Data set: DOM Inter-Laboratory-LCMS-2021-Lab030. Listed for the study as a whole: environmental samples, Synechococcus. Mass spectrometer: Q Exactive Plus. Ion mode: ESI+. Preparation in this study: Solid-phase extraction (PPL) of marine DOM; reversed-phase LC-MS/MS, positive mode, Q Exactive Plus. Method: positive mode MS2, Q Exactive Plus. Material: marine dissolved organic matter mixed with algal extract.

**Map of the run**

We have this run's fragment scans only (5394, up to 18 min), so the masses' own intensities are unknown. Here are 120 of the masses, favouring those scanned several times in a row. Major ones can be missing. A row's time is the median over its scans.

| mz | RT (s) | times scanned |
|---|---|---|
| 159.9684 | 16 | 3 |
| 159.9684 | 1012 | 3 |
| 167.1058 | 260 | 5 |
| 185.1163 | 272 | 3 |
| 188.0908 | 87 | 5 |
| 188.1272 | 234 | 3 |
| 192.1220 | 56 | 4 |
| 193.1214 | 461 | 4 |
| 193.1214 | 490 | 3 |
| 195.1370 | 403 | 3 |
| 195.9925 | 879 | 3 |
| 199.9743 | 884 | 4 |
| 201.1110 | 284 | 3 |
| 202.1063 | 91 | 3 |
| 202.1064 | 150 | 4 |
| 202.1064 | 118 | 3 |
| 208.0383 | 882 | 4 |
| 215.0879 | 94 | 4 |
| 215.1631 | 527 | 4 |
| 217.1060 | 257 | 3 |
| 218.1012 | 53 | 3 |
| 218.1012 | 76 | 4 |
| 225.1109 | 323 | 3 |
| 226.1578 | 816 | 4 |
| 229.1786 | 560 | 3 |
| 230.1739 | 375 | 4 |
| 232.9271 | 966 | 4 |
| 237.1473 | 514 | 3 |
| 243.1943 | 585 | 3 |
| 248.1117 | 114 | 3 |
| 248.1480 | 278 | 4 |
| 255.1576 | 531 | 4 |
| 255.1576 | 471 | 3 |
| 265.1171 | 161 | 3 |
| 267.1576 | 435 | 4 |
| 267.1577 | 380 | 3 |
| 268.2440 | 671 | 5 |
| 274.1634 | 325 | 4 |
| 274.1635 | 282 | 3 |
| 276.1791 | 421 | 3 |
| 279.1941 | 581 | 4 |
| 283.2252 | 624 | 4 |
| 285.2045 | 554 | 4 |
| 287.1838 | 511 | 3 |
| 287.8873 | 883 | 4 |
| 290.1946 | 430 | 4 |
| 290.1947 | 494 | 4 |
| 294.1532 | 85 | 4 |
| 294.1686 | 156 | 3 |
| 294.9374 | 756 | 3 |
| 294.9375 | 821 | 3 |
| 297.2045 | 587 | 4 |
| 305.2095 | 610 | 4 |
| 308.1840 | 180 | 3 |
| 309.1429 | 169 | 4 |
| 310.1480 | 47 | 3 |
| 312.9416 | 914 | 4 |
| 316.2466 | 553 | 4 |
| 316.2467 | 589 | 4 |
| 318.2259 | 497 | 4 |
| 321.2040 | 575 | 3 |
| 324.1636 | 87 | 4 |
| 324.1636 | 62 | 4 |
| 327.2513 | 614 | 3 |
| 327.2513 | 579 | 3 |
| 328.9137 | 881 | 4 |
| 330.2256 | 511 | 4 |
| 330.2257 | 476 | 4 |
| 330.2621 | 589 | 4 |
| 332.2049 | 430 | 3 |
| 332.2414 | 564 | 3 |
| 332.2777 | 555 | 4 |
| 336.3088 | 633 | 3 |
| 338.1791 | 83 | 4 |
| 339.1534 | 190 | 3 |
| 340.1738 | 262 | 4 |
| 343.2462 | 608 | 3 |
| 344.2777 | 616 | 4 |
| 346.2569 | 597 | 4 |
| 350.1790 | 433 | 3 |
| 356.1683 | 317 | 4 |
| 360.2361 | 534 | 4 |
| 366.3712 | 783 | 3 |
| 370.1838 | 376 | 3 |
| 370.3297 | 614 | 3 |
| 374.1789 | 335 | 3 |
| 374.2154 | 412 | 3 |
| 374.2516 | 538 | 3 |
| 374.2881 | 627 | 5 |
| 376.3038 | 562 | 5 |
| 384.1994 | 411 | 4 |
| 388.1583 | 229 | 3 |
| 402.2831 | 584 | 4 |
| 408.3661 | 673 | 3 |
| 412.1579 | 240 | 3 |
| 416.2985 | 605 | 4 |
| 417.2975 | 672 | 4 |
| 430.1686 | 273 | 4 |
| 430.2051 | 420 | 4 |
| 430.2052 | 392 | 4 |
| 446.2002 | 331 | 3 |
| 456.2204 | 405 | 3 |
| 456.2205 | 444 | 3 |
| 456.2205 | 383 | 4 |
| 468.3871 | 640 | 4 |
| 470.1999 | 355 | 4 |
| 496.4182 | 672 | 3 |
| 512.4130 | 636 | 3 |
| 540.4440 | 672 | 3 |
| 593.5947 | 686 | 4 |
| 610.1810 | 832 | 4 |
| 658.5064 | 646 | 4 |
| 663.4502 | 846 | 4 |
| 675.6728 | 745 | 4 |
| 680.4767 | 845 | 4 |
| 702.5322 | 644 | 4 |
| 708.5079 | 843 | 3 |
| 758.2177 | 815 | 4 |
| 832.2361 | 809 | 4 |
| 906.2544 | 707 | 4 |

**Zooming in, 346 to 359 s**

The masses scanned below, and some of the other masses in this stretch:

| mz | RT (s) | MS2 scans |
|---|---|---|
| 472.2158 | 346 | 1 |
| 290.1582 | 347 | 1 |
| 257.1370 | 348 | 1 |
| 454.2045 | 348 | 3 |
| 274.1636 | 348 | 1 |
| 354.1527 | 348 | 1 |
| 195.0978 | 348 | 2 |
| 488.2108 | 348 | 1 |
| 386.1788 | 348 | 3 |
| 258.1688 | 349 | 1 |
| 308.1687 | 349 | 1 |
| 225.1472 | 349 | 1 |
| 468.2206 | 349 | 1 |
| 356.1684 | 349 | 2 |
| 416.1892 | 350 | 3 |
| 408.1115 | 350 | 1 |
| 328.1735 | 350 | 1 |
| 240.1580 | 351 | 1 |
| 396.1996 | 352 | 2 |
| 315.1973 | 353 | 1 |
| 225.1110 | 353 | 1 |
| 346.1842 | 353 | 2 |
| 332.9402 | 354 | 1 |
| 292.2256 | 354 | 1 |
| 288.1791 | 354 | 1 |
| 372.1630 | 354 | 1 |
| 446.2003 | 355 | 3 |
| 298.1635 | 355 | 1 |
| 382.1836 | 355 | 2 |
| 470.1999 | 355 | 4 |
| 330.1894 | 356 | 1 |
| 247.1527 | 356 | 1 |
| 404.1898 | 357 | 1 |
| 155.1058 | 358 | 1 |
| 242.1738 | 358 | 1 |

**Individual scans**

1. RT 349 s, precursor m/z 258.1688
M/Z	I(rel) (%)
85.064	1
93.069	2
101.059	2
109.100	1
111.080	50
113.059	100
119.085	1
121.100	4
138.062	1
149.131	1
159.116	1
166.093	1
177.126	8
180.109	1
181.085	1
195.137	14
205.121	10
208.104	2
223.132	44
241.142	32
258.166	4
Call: Assigned product ions: 241.142 C13H21O4+, 223.132 C13H19O3+, 113.059 C6H9O2+, 111.080 C7H11O+. Composition C13H24NO4+; not identified further. Likely class: Lactones.

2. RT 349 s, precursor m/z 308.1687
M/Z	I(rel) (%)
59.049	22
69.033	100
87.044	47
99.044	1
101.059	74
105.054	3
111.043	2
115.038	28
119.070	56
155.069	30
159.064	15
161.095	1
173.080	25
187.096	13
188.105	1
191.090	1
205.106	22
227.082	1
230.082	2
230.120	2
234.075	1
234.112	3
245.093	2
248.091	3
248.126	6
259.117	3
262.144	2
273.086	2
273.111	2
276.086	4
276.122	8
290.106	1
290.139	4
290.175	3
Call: Assigned product ions: 119.070 C5H11O3+, 101.059 C5H9O2+, 87.044 C4H7O2+, 69.033 C4H5O+. C13H26NO7+; most likely C13H22O7 as [M+NH4]+. No structure assigned. Likely class: Carboxylic acids and derivatives.
Structure candidates for C13H22O7 [M+NH4]+, most likely first: 46% COC(=O)CC(C)OC(=O)CC(C)OC(=O)CC(C)O; 54% none of these

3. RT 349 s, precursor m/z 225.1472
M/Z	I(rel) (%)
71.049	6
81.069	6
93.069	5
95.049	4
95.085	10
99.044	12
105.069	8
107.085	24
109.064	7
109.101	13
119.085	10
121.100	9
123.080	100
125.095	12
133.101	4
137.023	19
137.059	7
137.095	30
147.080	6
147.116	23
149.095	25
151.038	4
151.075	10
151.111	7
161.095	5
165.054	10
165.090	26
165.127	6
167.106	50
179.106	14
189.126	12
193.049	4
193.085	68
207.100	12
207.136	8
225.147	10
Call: Peaks explained: 167.106 C10H15O2+, 137.095 C9H13O+, 123.080 C8H11O+. C13H21O3+; most likely C13H20O3 as [M+H]+. No structure assigned.

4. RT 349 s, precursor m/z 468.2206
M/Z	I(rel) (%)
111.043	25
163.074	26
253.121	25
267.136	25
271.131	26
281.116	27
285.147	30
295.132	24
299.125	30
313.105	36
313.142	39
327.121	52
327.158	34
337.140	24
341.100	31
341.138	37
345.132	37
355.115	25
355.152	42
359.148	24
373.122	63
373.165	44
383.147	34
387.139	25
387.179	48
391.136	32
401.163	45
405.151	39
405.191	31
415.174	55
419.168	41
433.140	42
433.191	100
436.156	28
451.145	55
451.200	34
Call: Fragments: 419.168 C22H27O8+, 415.174 C23H27O7+, 405.151 C21H25O8+, 383.147 C22H23O6+, 355.152 C21H23O5+, 327.158 C20H23O4+. C23H34NO9+; most likely C23H30O9 as [M+NH4]+. No structure assigned.

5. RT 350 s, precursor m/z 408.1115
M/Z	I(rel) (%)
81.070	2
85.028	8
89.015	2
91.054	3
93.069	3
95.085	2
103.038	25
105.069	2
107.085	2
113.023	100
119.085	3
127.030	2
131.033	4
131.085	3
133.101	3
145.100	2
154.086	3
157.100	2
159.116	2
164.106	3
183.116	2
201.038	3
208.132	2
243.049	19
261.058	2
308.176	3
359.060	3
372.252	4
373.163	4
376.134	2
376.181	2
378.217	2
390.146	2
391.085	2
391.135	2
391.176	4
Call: Fragments: 243.049 C10H11O7+, 113.023 C5H5O3+, 103.038 C4H7O3+, 85.028 C4H5O2+. Composition C15H22NO12+; not identified further.

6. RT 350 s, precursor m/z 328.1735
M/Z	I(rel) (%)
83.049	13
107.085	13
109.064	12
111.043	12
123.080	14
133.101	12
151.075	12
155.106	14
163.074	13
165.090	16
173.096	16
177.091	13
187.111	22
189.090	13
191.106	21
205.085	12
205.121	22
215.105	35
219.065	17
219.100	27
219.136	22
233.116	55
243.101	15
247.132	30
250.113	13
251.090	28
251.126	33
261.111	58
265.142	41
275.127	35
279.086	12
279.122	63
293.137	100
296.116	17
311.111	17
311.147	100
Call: Fragment formulas: 311.147 C16H23O6+, 293.137 C16H21O5+. C16H26NO6+; most likely C16H22O6 as [M+NH4]+. No structure assigned.

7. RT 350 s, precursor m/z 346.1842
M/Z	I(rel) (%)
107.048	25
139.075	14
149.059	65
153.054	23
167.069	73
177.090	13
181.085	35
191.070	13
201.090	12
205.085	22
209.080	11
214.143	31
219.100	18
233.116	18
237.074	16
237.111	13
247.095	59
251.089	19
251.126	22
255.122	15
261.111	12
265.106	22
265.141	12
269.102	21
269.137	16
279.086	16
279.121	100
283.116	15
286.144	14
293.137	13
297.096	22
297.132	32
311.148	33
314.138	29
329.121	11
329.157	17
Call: Assigned ions: 279.121 C15H19O5+, 167.069 C9H11O3+, 149.059 C9H9O2+. Composition C16H28NO7+; not identified further.

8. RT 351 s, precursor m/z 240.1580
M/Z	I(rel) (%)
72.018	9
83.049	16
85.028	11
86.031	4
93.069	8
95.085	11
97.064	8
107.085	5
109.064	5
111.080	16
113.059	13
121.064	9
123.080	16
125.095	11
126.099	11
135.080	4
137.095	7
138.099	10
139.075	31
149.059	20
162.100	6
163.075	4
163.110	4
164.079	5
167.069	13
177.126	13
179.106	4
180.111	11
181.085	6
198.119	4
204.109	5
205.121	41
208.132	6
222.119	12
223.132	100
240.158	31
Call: Peaks explained: 223.132 C13H19O3+, 205.121 C13H17O2+, 139.075 C8H11O2+, 123.080 C8H11O+. Composition C13H22NO3+; not identified further.

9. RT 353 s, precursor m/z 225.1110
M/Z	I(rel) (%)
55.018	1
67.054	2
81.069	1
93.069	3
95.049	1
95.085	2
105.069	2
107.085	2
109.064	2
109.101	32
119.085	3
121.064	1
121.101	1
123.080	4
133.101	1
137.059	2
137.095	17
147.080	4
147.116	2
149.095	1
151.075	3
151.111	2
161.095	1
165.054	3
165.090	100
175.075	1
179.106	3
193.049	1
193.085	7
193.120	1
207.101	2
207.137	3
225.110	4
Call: Assigned ions: 165.090 C10H13O2+, 109.101 C8H13+. C12H17O4+; most likely C12H16O4 as [M+H]+. No structure assigned.
Structure candidates for C12H16O4 [M+H]+, most likely first: 15% COC(=O)C12CCC(C)(C(=O)C1=O)C2(C)C; 15% CC(=O)OC1CC2C(=O)C(=O)C1(C)C2(C)C; 12% methyl 5-methyl-2,6-dioxobicyclo[3.3.1]nonane-1-carboxylate, COC(=O)C12CCC(=O)C(C)(CCC1=O)C2; 9% C=C(C)C1(C(=O)OC)CCC(=O)C(C)C1=O; 49% none of these

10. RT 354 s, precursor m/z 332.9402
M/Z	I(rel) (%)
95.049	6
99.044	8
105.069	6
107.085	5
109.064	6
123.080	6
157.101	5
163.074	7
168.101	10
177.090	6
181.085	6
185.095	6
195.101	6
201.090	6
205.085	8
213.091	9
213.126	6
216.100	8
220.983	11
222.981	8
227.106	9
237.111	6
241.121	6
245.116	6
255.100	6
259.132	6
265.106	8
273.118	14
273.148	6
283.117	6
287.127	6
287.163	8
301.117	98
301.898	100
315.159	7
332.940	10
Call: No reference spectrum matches. Formula: undetermined. Losses from the precursor: CH5N to 301.898. Small ions: 123.080 C8H11O+, 109.064 C7H9O+, 105.069 C8H9+, 99.044 C5H7O2+, 95.049 C6H7O+.

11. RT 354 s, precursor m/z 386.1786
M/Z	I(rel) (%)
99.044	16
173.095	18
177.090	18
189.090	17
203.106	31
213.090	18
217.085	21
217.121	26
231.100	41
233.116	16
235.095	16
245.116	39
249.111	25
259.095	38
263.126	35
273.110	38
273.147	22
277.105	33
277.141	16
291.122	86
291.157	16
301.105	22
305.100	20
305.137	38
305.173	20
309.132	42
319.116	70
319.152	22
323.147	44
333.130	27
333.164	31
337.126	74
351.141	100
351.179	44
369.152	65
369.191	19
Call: Fragments: 369.152 C18H25O8+, 351.141 C18H23O7+, 337.126 C17H21O7+, 323.147 C17H23O6+, 319.116 C17H19O6+, 291.122 C16H19O5+. C18H28NO8+; most likely C18H24O8 as [M+NH4]+. No structure assigned.

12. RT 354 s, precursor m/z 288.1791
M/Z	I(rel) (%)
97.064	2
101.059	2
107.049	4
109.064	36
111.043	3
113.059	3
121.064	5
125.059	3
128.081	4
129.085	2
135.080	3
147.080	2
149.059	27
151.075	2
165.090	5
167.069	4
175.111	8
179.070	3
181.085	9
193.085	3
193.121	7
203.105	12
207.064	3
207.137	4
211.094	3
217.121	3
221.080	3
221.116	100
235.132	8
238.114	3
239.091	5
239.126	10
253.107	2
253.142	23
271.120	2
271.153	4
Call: Fragment formulas: 253.142 C14H21O4+, 221.116 C13H17O3+, 149.059 C9H9O2+, 109.064 C7H9O+. Composition C14H26NO5+; not identified further.

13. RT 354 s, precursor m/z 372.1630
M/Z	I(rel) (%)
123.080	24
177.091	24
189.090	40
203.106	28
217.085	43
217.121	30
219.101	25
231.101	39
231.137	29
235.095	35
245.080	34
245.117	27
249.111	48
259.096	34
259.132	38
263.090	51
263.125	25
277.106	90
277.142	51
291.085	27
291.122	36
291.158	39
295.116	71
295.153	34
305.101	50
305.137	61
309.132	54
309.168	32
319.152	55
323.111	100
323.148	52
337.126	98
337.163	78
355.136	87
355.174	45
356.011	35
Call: Assigned product ions: 337.126 C17H21O7+, 323.111 C16H19O7+. C17H26NO8+; most likely C17H22O8 as [M+NH4]+. No structure assigned.

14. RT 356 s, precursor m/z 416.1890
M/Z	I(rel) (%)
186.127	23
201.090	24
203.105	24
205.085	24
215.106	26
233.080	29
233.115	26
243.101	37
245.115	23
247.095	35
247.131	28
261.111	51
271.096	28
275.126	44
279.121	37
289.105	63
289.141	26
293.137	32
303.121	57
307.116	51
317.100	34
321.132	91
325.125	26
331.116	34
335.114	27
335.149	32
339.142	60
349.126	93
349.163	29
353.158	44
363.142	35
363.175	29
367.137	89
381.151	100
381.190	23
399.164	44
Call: Peaks explained: 367.137 C18H23O8+, 349.126 C18H21O7+, 339.142 C17H23O7+, 321.132 C17H21O6+, 303.121 C17H19O5+, 289.105 C16H17O5+. Composition C19H30NO9+; not identified further.

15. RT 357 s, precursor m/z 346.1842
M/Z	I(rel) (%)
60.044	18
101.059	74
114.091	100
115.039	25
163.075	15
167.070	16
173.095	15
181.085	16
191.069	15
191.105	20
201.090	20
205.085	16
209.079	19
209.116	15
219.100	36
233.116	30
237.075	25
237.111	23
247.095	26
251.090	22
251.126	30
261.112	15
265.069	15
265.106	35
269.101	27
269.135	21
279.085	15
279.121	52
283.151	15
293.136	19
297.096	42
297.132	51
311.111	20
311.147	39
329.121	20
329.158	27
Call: Fragment formulas: 311.147 C16H23O6+, 297.132 C15H21O6+, 279.121 C15H19O5+, 101.059 C5H9O2+. Composition C16H28NO7+; not identified further.

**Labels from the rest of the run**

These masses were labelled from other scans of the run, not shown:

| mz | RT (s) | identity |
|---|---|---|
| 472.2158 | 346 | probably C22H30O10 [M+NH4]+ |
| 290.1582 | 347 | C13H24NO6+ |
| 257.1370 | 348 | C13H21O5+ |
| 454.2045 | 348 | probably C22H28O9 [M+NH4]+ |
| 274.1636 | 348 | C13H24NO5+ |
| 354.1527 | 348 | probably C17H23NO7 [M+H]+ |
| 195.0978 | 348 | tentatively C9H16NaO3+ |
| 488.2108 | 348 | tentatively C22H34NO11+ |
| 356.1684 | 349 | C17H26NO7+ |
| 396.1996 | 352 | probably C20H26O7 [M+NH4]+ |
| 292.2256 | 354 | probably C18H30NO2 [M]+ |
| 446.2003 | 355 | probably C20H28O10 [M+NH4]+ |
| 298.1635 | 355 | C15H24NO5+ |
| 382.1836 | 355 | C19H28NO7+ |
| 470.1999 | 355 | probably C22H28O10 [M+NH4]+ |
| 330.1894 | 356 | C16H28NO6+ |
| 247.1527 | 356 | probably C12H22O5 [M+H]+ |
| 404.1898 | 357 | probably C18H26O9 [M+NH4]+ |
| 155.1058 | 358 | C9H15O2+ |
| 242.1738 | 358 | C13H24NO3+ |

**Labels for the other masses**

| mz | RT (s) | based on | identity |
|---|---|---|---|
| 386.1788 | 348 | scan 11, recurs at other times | probably C18H24O8 [M+NH4]+ (perhaps background, or a peak's tail) |
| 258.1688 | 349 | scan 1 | C13H24NO4+ |
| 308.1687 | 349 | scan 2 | probably C13H22O7 [M+NH4]+ |
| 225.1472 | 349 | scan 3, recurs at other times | probably C13H20O3 [M+H]+ (perhaps background, or a peak's tail) |
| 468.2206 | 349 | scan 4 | probably C23H30O9 [M+NH4]+ |
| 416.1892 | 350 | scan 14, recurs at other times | C19H30NO9+ (perhaps background, or a peak's tail) |
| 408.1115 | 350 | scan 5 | C15H22NO12+ |
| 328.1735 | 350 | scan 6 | probably C16H22O6 [M+NH4]+ |
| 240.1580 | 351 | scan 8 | C13H22NO3+ |
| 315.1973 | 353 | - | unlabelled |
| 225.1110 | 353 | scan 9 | probably C12H16O4 [M+H]+ |
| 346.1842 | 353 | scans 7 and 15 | C16H28NO7+ |
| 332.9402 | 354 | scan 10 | unlabelled |
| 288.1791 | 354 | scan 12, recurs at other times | C14H26NO5+ (perhaps background, or a peak's tail) |
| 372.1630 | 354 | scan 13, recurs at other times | probably C17H22O8 [M+NH4]+ (perhaps background, or a peak's tail) |